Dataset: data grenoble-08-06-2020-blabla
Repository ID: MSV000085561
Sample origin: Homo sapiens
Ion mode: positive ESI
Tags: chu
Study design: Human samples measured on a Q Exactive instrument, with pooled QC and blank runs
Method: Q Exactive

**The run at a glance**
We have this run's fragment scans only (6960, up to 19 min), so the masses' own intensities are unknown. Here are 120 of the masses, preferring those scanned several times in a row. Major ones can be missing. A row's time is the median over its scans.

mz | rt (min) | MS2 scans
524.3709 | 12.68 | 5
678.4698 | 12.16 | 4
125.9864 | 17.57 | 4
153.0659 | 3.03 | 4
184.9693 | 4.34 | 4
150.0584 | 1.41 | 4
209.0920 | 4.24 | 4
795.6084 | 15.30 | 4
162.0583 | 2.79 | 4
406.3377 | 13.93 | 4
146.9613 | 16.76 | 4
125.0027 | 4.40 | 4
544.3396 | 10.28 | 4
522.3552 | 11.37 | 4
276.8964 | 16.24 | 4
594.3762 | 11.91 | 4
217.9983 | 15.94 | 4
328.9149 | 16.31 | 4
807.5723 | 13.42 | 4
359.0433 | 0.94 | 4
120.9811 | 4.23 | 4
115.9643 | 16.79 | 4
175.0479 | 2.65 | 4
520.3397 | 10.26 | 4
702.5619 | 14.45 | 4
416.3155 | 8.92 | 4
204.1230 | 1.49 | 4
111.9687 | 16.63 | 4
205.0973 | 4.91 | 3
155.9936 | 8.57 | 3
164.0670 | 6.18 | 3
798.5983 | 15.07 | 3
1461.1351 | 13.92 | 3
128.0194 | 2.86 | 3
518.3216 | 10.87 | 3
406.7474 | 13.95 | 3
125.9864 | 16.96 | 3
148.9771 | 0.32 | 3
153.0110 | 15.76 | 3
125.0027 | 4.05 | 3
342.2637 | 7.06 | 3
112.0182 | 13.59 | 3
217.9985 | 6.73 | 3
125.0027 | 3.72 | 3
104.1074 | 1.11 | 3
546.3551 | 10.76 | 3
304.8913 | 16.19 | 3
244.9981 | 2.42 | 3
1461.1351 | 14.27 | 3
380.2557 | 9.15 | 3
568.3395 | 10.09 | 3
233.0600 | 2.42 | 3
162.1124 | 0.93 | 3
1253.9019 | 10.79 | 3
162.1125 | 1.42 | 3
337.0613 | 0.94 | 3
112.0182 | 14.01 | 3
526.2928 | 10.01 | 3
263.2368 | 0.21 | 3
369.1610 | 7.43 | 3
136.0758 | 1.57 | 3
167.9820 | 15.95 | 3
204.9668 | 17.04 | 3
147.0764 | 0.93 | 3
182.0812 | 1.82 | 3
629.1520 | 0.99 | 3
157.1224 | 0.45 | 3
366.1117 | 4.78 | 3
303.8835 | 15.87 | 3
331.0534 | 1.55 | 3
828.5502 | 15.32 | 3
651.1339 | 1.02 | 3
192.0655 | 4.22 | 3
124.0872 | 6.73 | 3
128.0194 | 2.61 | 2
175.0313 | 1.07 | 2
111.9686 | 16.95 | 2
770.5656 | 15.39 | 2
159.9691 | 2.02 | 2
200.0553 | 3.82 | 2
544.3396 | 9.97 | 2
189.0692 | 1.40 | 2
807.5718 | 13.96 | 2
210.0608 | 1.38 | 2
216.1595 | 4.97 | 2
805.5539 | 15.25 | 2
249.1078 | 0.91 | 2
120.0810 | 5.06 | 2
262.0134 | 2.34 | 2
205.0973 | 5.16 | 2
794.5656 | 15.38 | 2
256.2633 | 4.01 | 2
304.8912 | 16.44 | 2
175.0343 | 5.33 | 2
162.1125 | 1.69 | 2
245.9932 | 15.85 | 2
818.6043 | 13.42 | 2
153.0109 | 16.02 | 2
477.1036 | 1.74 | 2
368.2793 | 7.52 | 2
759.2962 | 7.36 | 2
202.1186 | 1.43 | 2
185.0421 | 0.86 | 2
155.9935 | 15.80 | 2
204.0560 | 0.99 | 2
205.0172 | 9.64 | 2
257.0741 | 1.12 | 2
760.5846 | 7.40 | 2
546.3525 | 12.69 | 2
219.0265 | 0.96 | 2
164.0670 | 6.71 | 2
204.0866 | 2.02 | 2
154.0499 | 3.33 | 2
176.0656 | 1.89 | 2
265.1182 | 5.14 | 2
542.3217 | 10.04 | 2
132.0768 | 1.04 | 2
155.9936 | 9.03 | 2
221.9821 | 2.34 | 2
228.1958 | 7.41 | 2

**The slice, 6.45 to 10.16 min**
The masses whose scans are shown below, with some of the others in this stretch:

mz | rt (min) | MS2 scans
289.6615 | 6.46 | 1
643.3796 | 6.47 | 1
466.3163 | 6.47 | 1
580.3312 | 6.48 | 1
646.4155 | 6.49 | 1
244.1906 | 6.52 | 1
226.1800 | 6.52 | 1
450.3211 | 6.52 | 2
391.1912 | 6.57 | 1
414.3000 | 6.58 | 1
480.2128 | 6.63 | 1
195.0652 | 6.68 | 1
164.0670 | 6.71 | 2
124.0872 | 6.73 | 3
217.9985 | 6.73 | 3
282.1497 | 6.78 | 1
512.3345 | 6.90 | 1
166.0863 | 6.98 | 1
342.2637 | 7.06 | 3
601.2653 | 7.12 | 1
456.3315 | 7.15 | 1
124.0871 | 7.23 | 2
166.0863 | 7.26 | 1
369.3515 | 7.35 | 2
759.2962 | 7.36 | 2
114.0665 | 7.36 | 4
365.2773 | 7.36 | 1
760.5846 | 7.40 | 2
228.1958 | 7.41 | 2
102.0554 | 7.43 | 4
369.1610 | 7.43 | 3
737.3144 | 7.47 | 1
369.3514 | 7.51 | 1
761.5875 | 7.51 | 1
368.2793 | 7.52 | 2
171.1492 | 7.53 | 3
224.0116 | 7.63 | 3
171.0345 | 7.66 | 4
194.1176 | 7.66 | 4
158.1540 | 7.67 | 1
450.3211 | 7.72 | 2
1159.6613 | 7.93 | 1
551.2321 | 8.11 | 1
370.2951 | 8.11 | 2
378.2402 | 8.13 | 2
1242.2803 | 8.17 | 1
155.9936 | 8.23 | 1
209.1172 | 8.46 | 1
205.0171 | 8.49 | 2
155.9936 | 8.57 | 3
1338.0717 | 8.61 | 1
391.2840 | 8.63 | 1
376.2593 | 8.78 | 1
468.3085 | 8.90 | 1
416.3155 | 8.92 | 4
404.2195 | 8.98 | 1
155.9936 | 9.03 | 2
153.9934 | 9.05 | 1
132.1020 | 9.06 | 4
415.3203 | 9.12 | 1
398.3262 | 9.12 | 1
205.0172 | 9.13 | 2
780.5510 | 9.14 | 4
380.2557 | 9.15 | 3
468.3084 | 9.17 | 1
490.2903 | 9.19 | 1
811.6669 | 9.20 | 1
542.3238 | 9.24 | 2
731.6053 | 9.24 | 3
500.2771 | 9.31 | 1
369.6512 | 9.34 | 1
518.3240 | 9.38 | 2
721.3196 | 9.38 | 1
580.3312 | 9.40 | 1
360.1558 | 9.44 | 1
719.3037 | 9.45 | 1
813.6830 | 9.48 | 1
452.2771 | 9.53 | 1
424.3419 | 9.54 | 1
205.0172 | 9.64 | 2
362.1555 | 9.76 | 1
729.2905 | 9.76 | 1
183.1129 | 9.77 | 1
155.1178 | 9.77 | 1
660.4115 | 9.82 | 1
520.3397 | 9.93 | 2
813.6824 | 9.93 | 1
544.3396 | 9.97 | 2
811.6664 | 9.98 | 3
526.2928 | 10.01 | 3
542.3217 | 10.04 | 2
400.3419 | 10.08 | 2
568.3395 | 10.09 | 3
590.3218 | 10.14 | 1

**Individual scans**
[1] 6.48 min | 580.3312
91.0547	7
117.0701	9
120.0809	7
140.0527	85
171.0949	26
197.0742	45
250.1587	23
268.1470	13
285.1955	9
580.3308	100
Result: Composition C32H46N5O3S+; not identified further. Likely class: Carboxylic acids and derivatives.
Assigned peaks: 91.0547 C7H7+ | 117.0701 C9H9+ | 120.0809 C8H10N+ | 140.0527 C7H10NS+ | 171.0949 C8H15N2S+ | 197.0742 C9H13N2OS+ | 250.1587 C10H24N3O2S+ | 268.1470 C18H20O2+• | 285.1955 C16H23N5+• | 580.3308 precursor

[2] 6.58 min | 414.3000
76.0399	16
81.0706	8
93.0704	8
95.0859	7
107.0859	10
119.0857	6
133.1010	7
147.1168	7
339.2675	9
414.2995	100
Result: Composition C26H40NO3+; not identified further. Likely class: Steroids and steroid derivatives.
Assigned peaks: 76.0399 C2H6NO2+ | 81.0706 C6H9+ | 93.0704 C7H9+ | 95.0859 C7H11+ | 107.0859 C8H11+ | 119.0857 C9H11+ | 133.1010 C10H13+ | 147.1168 C11H15+ | 414.2995 precursor

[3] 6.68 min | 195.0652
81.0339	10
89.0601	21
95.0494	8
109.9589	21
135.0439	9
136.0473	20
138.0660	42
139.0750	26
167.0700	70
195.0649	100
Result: Composition C10H11O4+; not identified further.
Assigned peaks: 81.0339 C5H5O+ | 95.0494 C6H7O+ | 135.0439 C8H7O2+ loss of C2H4O2 | 139.0750 C8H11O2+ loss of C2O2 | 167.0700 C9H11O3+ loss of CO | 195.0649 precursor

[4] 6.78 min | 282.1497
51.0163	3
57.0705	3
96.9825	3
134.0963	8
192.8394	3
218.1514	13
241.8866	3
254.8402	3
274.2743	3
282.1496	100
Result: C13H25NNaO2S+; most likely C13H25NO2S as [M+Na]+. No structure assigned. This ion alone may not settle the call.
Assigned peaks: 57.0705 C4H9+ | 134.0963 C9H12N+ | 218.1514 C12H21NNaO+ loss of CH4OS | 282.1496 precursor

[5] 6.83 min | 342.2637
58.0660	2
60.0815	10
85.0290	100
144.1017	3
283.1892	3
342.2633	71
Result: Composition C19H36NO4+; not identified further. Likely class: Fatty Acyls.
Assigned peaks: 60.0815 C3H10N+ | 85.0290 C4H5O2+ | 342.2633 precursor

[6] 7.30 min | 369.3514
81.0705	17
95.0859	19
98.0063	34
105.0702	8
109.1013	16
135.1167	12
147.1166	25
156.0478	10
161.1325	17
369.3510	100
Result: Composition C27H45+; not identified further. Likely class: Steroids and steroid derivatives.
Assigned peaks: 81.0705 C6H9+ | 95.0859 C7H11+ | 105.0702 C8H9+ | 109.1013 C8H13+ | 135.1167 C10H15+ | 147.1166 C11H15+ | 161.1325 C12H17+ | 369.3510 precursor
Structure candidates, most likely first: 15% 5-beta-cholestan-3-beta,6-beta-diol, CC(C)CCCC(C)C1CCC2C3CC(O)C4CC(O)CCC4(C)C3CCC12C as [M+H-2H2O]+ | 4% Cholesterol, CC(C)CCCC(C)C1CCC2C3CC=C4CC(O)CCC4(C)C3CCC12C as [M+H-H2O]+ | 3% 5beta-cholestane-3alpha,7alpha-diol, CC(C)CCCC(C)C1CCC2C3C(O)CC4CC(O)CCC4(C)C3CCC12C as [M+H-2H2O]+ | 78% none of these

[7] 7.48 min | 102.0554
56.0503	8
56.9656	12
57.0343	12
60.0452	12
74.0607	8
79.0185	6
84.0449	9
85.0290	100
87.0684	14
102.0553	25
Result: C4H8NO2+; most likely C4H7NO2 as [M+H]+. No structure assigned.
Assigned peaks: 56.0503 C3H6N+ loss of CH2O2 | 57.0343 C3H5O+ loss of CH3NO | 60.0452 C2H6NO+ loss of C2H2O | 74.0607 C3H8NO+ loss of CO | 84.0449 C4H6NO+ loss of H2O | 85.0290 C4H5O2+ loss of NH3 | 102.0553 precursor
Structure candidates for C4H7NO2 [M+H]+, most likely first: 27% Acetoacetamide, CC(=O)CC(N)=O | 73% none of these

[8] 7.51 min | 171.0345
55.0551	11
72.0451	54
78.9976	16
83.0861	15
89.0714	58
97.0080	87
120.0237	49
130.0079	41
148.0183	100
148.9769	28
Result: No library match. No confident formula.

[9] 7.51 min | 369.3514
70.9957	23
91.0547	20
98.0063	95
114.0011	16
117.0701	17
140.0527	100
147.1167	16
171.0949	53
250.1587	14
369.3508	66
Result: Best ion formula, uncertain: C27H45+. Much of the strong signal is not assigned to this ion.

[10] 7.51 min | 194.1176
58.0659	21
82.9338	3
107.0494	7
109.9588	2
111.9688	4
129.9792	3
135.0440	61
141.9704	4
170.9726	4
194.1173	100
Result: Best ion formula, uncertain: C11H16NO2+. Possibly formed in the source.
Assigned peaks: 58.0659 C3H8N+ | 107.0494 C7H7O+ loss of C4H9NO | 135.0440 C8H7O2+ loss of C3H9N | 194.1173 precursor

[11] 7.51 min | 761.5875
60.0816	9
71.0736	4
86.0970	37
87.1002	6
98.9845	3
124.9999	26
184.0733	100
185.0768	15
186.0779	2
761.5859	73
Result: Composition C42H83NO8P+; not identified further. Likely class: Glycerophospholipids. What was isolated is the M+1 isotope of that ion.

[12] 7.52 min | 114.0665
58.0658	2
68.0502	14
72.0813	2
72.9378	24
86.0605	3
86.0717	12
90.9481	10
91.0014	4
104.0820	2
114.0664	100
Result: Best ion formula, uncertain: C4H8N3O+. This spectrum alone may not be enough to confirm it.

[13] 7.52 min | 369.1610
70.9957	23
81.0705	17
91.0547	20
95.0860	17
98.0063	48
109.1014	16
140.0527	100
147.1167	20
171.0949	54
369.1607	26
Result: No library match. No confident formula. Low-mass fragments fit 109.1014 C8H13+, 95.0860 C7H11+, 91.0547 C7H7+, 81.0705 C6H9+. Possible markers: 91.0547 (benzyl or tropylium).

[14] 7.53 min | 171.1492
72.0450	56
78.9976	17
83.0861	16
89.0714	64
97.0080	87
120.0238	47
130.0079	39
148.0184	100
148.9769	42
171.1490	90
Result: C9H19N2O+; most likely C9H18N2O as [M+H]+. No structure assigned. Much of the strong signal is not assigned to this ion.

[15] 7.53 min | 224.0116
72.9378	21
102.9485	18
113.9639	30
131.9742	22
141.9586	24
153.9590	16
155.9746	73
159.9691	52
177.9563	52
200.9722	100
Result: Likely inorganic or metal-containing ion.

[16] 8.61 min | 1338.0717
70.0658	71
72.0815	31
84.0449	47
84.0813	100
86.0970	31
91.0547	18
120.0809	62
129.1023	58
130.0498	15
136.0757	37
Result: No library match. No confident formula. Low-mass fragments fit 136.0757 C8H10NO+, 129.1023 C6H13N2O+, 120.0809 C8H10N+, 91.0547 C7H7+, 86.0970 C5H12N+, 84.0813 C5H10N+, 84.0449 C4H6NO+, 72.0815 C4H10N+, 70.0658 C4H8N+. Possible markers: 136.0757 (tyrosine immonium), 120.0809 (phenylalanine immonium), 91.0547 (benzyl or tropylium).

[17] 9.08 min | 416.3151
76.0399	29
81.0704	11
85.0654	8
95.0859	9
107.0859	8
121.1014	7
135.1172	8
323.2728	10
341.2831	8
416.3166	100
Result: Putatively Glycolithocholic acid (C26H43NO4, [M+H-H2O]+): CC(CCC(=O)NCC(=O)O)C1CCC2C3CCC4CC(O)CCC4(C)C3CCC12C. (Lipids and lipid-like molecules > Steroids and steroid derivatives).
Assigned peaks: 76.0399 C2H6NO2+ | 81.0704 C6H9+ | 85.0654 C5H9O+ | 95.0859 C7H11+ | 107.0859 C8H11+ | 121.1014 C9H13+ | 135.1172 C10H15+ | 416.3166 precursor

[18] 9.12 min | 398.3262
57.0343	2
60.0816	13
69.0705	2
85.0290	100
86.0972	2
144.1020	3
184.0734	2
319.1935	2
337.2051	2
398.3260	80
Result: CAR 16:1, C23H43NO4, [M+H]+; acylcarnitine by its class-specific fragments. Double-bond position and branching are not determined.
Assigned peaks: 60.0816 C3H10N+ | 85.0290 C4H5O2+ | 398.3260 precursor

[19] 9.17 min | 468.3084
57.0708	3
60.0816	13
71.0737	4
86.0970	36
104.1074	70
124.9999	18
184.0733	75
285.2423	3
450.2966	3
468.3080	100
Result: Fragments are those of a lysophosphatidylcholine. Mass fits LPC 14:0, C22H46NO7P, as [M+H]+.
Assigned peaks: 57.0708 C4H9+ | 60.0816 C3H10N+ | 86.0970 C5H12N+ | 104.1074 C5H14NO+ | 124.9999 C2H6O4P+ | 184.0733 C5H15NO4P+ | 468.3080 precursor

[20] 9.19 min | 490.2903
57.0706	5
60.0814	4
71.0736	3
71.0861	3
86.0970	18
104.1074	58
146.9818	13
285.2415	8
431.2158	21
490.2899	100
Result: Elutes with scan 19, and the two masses fit one molecule, C22H46NO7P, as [M+H]+ there and [M+Na]+ here. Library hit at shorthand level: LPC 14:0 | C22H46NO7P | [M+Na]+. (lysophosphatidylcholine).
Assigned peaks: 86.0970 C5H12N+ | 104.1074 C5H14NO+ | 146.9818 C2H5NaO4P+ | 490.2899 precursor

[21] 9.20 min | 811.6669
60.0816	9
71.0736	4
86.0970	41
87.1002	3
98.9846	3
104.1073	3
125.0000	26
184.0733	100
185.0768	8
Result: Fragments are those of a sphingomyelin. Mass fits SM 42:3;O2, C47H91N2O6P, as [M+H]+. Sum composition; the individual chains are not resolved.
Assigned peaks: 60.0816 C3H10N+ | 86.0970 C5H12N+ | 125.0000 C2H6O4P+ | 184.0733 C5H15NO4P+

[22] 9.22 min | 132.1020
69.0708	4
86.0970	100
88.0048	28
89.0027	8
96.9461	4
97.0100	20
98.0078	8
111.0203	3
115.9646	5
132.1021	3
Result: C6H14NO2+; most likely C6H13NO2 as [M+H]+. No structure assigned. Likely class: Carboxylic acids and derivatives.
Assigned peaks: 69.0708 C5H9+ loss of CH5NO2 | 86.0970 C5H12N+ loss of CH2O2 | 132.1021 precursor
Structure candidates for C6H13NO2 [M+H]+, most likely first: 13% Leucine, CC(C)CC(N)C(=O)O | 6% Isoleucine, CCC(C)C(N)C(=O)O | 4% Norleucine, CCCCC(N)C(=O)O | 77% none of these

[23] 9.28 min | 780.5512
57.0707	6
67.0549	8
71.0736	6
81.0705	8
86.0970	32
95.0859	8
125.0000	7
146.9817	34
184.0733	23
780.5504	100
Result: [M+Na]+ of PC 34:2, C42H80NO8P. This ion alone may not settle the call.
Assigned peaks: 57.0707 C4H9+ | 67.0549 C5H7+ | 81.0705 C6H9+ | 86.0970 C5H12N+ | 95.0859 C7H11+ | 146.9817 C2H5NaO4P+ | 780.5504 precursor

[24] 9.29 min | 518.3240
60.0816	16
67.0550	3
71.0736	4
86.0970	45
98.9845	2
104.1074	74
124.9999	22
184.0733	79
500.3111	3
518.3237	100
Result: Level 3: LPC 18:3 | C26H48NO7P | [M+H]+. The chain is known only by its carbons and double bonds.
Assigned peaks: 60.0816 C3H10N+ | 86.0970 C5H12N+ | 104.1074 C5H14NO+ | 124.9999 C2H6O4P+ | 184.0733 C5H15NO4P+ | 518.3237 precursor

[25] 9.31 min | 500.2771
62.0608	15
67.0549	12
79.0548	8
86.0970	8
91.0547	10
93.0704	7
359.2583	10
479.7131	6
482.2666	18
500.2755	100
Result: Fragments are those of a lysophosphatidylethanolamine. Mass fits LPE 20:5, C25H42NO7P, as [M+H]+. The chain is known only by its carbons and double bonds.
Assigned peaks: 62.0608 C2H8NO+ | 67.0549 C5H7+ | 79.0548 C6H7+ | 91.0547 C7H7+ | 93.0704 C7H9+ | 359.2583 C23H35O3+ | 482.2666 C25H41NO6P+ loss of H2O | 500.2755 precursor

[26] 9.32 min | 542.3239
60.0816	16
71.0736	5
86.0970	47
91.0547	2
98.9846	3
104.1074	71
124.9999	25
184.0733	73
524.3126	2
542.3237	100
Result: lysophosphatidylcholine; LPC 20:5; C28H48NO7P; [M+H]+. Double-bond position and branching are not determined.
Assigned peaks: 60.0816 C3H10N+ | 86.0970 C5H12N+ | 104.1074 C5H14NO+ | 124.9999 C2H6O4P+ | 184.0733 C5H15NO4P+ | 542.3237 precursor

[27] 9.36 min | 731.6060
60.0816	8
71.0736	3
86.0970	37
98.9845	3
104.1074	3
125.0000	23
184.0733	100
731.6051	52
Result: Level 3: SM 36:1;O2 | C41H83N2O6P | [M+H]+.
Assigned peaks: 60.0816 C3H10N+ | 86.0970 C5H12N+ | 125.0000 C2H6O4P+ | 184.0733 C5H15NO4P+ | 731.6051 precursor

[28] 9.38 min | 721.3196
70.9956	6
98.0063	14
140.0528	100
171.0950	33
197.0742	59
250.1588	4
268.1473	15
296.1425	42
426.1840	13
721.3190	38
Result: Level 2: Ritonavir | C37H48N6O5S2 | [M+H]+ | CC(C)c1nc(CN(C)C(=O)NC(C(=O)NC(Cc2ccccc2)CC(O)C(Cc2ccccc2)NC(=O)OCc2cncs2)C(C)C)cs1. (Organic acids and derivatives / Carboxylic acids and derivatives).
Assigned peaks: 70.9956 C3H3S+ | 98.0063 C4H4NS+ (piece *Cc1cncs1) | 140.0528 C7H10NS+ (piece *Cc1csc(C(C)C)n1) | 171.0950 C8H15N2S+ (piece *N(C)Cc1csc(C(C)C)n1) | 197.0742 C9H13N2OS+ (piece *C(=O)N(C)Cc1csc(C(C)C)n1) | 250.1588 C10H24N3O2S+ | 721.3190 precursor

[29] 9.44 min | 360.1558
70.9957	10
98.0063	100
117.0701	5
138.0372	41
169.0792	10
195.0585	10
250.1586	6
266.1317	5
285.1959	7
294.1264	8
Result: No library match. Candidate ion formulas, none certain: C19H26N3S2+ 0.36.

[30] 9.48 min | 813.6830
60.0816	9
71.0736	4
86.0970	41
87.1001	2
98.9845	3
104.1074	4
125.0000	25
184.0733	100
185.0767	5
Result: sphingomyelin; SM 42:2;O2; C47H93N2O6P; [M+H]+.
Assigned peaks: 60.0816 C3H10N+ | 86.0970 C5H12N+ | 104.1074 C5H14NO+ | 125.0000 C2H6O4P+ | 184.0733 C5H15NO4P+

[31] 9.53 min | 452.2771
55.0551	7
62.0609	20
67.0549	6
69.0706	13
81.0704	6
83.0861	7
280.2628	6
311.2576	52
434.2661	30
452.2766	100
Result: Lipid: LPE 16:1 (C21H42NO7P, [M+H]+). Double-bond position and branching are not determined.
Assigned peaks: 55.0551 C4H7+ | 62.0609 C2H8NO+ | 67.0549 C5H7+ | 69.0706 C5H9+ | 81.0704 C6H9+ | 83.0861 C6H11+ | 452.2766 precursor

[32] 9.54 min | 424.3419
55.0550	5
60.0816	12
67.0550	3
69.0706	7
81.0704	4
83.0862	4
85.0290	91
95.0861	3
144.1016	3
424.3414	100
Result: Composition C25H46NO4+; not identified further. Likely class: Fatty Acyls.
Assigned peaks: 55.0550 C4H7+ | 60.0816 C3H10N+ | 69.0706 C5H9+ | 83.0862 C6H11+ | 85.0290 C4H5O2+ | 424.3414 precursor

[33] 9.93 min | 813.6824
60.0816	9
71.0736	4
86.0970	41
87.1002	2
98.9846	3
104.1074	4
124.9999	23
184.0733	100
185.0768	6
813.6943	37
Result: [M+H]+ of SM 42:2;O2, C47H93N2O6P (rule-based lipid annotation). Sum composition; the individual chains are not resolved.
Assigned peaks: 60.0816 C3H10N+ | 86.0970 C5H12N+ | 124.9999 C2H6O4P+ | 184.0733 C5H15NO4P+ | 813.6943 precursor

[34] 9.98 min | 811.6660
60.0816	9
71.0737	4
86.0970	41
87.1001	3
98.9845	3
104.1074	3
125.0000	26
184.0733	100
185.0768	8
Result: SM 42:3;O2, C47H91N2O6P, [M+H]+; sphingomyelin by its class-specific fragments.
Assigned peaks: 60.0816 C3H10N+ | 86.0970 C5H12N+ | 125.0000 C2H6O4P+ | 184.0733 C5H15NO4P+

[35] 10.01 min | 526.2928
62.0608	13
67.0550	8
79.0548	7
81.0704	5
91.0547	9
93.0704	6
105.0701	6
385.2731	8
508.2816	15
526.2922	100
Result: Lipid: LPE 22:6 (C27H44NO7P, [M+H]+). The chain is known only by its carbons and double bonds.
Assigned peaks: 62.0608 C2H8NO+ | 67.0550 C5H7+ | 79.0548 C6H7+ | 81.0704 C6H9+ | 91.0547 C7H7+ | 93.0704 C7H9+ | 105.0701 C8H9+ | 526.2922 precursor

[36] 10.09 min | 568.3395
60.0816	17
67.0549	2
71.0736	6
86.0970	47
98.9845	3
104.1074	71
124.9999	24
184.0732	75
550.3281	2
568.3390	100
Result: LPC 22:6, C30H50NO7P, [M+H]+; lysophosphatidylcholine by its class-specific fragments.
Assigned peaks: 60.0816 C3H10N+ | 86.0970 C5H12N+ | 104.1074 C5H14NO+ | 124.9999 C2H6O4P+ | 184.0732 C5H15NO4P+ | 568.3390 precursor

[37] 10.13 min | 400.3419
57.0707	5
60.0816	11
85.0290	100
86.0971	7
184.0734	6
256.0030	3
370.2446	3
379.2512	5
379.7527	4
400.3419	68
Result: [M+H]+ of CAR 16:0, C23H45NO4 (rule-based lipid annotation). The spectrum gives chain length, not branching or attachment site.
Assigned peaks: 57.0707 C4H9+ | 60.0816 C3H10N+ | 85.0290 C4H5O2+ | 86.0971 C5H12N+ | 400.3419 precursor

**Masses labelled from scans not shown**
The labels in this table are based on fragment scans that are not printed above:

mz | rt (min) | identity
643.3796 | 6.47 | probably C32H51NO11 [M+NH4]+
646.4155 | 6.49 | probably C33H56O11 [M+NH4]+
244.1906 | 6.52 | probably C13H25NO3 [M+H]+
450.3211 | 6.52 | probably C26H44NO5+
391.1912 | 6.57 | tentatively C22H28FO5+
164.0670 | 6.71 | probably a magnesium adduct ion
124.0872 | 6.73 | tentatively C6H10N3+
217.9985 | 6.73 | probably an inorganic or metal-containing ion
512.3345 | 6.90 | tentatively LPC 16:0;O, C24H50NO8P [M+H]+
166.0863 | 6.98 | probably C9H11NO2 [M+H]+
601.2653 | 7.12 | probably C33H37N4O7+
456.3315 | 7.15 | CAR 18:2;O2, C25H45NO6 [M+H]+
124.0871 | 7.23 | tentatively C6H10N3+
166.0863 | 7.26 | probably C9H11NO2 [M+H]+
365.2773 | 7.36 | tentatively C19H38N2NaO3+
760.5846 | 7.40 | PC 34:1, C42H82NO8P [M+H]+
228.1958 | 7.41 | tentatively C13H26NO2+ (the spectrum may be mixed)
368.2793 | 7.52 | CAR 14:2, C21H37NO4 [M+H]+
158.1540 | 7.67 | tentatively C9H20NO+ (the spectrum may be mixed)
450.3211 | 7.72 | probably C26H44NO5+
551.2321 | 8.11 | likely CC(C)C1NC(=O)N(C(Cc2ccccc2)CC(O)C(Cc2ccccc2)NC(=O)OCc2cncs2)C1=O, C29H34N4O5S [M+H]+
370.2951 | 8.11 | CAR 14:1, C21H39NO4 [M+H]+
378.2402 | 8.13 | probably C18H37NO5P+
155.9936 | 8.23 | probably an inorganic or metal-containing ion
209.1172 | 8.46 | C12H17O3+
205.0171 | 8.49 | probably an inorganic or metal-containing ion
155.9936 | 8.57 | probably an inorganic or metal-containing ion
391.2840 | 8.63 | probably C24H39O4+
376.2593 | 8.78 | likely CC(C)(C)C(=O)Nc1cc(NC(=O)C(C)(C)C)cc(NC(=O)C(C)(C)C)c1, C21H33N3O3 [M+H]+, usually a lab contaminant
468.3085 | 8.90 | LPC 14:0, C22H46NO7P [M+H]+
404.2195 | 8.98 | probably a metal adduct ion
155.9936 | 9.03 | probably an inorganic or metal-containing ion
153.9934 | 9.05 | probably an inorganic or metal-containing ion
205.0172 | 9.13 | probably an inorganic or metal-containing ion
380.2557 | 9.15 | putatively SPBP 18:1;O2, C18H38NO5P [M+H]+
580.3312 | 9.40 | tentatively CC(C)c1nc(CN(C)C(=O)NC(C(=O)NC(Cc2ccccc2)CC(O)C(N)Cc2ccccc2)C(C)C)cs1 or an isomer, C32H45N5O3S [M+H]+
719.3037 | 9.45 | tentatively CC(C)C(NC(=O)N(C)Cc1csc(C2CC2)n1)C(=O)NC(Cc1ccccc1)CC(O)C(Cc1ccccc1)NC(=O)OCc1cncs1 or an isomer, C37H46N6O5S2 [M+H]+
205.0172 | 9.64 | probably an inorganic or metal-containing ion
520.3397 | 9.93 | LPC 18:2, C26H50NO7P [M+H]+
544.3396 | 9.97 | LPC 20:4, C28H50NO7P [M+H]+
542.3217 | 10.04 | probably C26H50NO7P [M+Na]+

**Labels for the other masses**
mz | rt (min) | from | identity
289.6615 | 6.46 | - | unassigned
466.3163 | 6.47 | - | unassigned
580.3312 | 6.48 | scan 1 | C32H46N5O3S+
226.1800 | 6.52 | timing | probably [M+H-H2O]+ of the molecule that gives 244.1906 (C13H25NO3)
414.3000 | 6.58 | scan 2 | C26H40NO3+
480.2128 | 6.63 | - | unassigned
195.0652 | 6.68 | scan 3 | C10H11O4+
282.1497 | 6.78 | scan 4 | probably C13H25NO2S [M+Na]+
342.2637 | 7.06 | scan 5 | C19H36NO4+
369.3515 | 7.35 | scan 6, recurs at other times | C27H45+ (perhaps background, or a peak's tail)
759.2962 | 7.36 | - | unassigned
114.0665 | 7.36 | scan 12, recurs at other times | tentatively C4H8N3O+ (perhaps background, or a peak's tail)
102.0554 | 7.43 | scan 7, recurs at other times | probably C4H7NO2 [M+H]+ (perhaps background, or a peak's tail)
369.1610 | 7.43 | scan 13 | unassigned
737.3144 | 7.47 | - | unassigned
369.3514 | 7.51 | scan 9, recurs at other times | tentatively C27H45+ (the spectrum may be mixed) (perhaps background, or a peak's tail)
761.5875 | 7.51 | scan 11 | perhaps an isotope peak of C42H83NO8P+
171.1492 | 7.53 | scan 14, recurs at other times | probably C9H18N2O [M+H]+ (the spectrum may be mixed) (perhaps background, or a peak's tail)
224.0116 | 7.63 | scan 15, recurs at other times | probably an inorganic or metal-containing ion (perhaps background, or a peak's tail)
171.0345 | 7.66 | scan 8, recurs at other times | unassigned (perhaps background, or a peak's tail)
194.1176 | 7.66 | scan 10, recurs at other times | tentatively C11H16NO2+ (perhaps background, or a peak's tail)
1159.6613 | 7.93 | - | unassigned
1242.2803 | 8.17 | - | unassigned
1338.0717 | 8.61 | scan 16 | unassigned
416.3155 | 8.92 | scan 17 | putatively Glycolithocholic acid, C26H43NO4 [M+H-H2O]+
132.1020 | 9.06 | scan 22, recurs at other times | probably C6H13NO2 [M+H]+ (perhaps background, or a peak's tail)
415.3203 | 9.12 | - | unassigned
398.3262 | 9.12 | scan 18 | CAR 16:1, C23H43NO4 [M+H]+
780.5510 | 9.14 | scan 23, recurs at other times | likely PC 34:2, C42H80NO8P [M+Na]+ (perhaps background, or a peak's tail)
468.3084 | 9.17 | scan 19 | LPC 14:0, C22H46NO7P [M+H]+
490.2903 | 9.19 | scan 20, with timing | probably [M+Na]+ of the molecule that gives 468.3084 (LPC 14:0)
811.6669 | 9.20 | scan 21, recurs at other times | SM 42:3;O2, C47H91N2O6P [M+H]+ (perhaps background, or a peak's tail)
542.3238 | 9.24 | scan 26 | LPC 20:5, C28H48NO7P [M+H]+
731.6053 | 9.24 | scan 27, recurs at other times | SM 36:1;O2, C41H83N2O6P [M+H]+ (perhaps background, or a peak's tail)
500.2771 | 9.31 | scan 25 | LPE 20:5, C25H42NO7P [M+H]+
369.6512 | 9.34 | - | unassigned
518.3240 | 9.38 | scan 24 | LPC 18:3, C26H48NO7P [M+H]+
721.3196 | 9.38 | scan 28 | putatively Ritonavir, C37H48N6O5S2 [M+H]+
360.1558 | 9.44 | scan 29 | unassigned
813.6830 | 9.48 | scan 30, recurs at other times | SM 42:2;O2, C47H93N2O6P [M+H]+ (perhaps background, or a peak's tail)
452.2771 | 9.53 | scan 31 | LPE 16:1, C21H42NO7P [M+H]+
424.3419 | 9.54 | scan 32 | C25H46NO4+
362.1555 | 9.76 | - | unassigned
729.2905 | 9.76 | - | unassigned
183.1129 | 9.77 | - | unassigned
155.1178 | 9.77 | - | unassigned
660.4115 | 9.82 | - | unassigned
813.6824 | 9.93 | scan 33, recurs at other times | SM 42:2;O2, C47H93N2O6P [M+H]+ (perhaps background, or a peak's tail)
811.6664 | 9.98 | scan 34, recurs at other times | SM 42:3;O2, C47H91N2O6P [M+H]+ (perhaps background, or a peak's tail)
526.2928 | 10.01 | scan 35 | LPE 22:6, C27H44NO7P [M+H]+
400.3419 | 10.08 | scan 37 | CAR 16:0, C23H45NO4 [M+H]+
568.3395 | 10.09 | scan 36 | LPC 22:6, C30H50NO7P [M+H]+
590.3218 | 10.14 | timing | probably [M+Na]+ of the molecule that gives 568.3395 (LPC 22:6)

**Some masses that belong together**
- At 6.52 min, 2 masses probably come from one molecule, C13H25NO3: 244.1906 [M+H]+ and 226.1800 [M+H-H2O]+.
- At 9.17 min, 2 masses probably come from one molecule, LPC 14:0 (C22H46NO7P): 468.3084 [M+H]+ and 490.2903 [M+Na]+.
- At 10.09 min, 2 masses probably come from one molecule, LPC 22:6 (C30H50NO7P): 568.3395 [M+H]+ and 590.3218 [M+Na]+.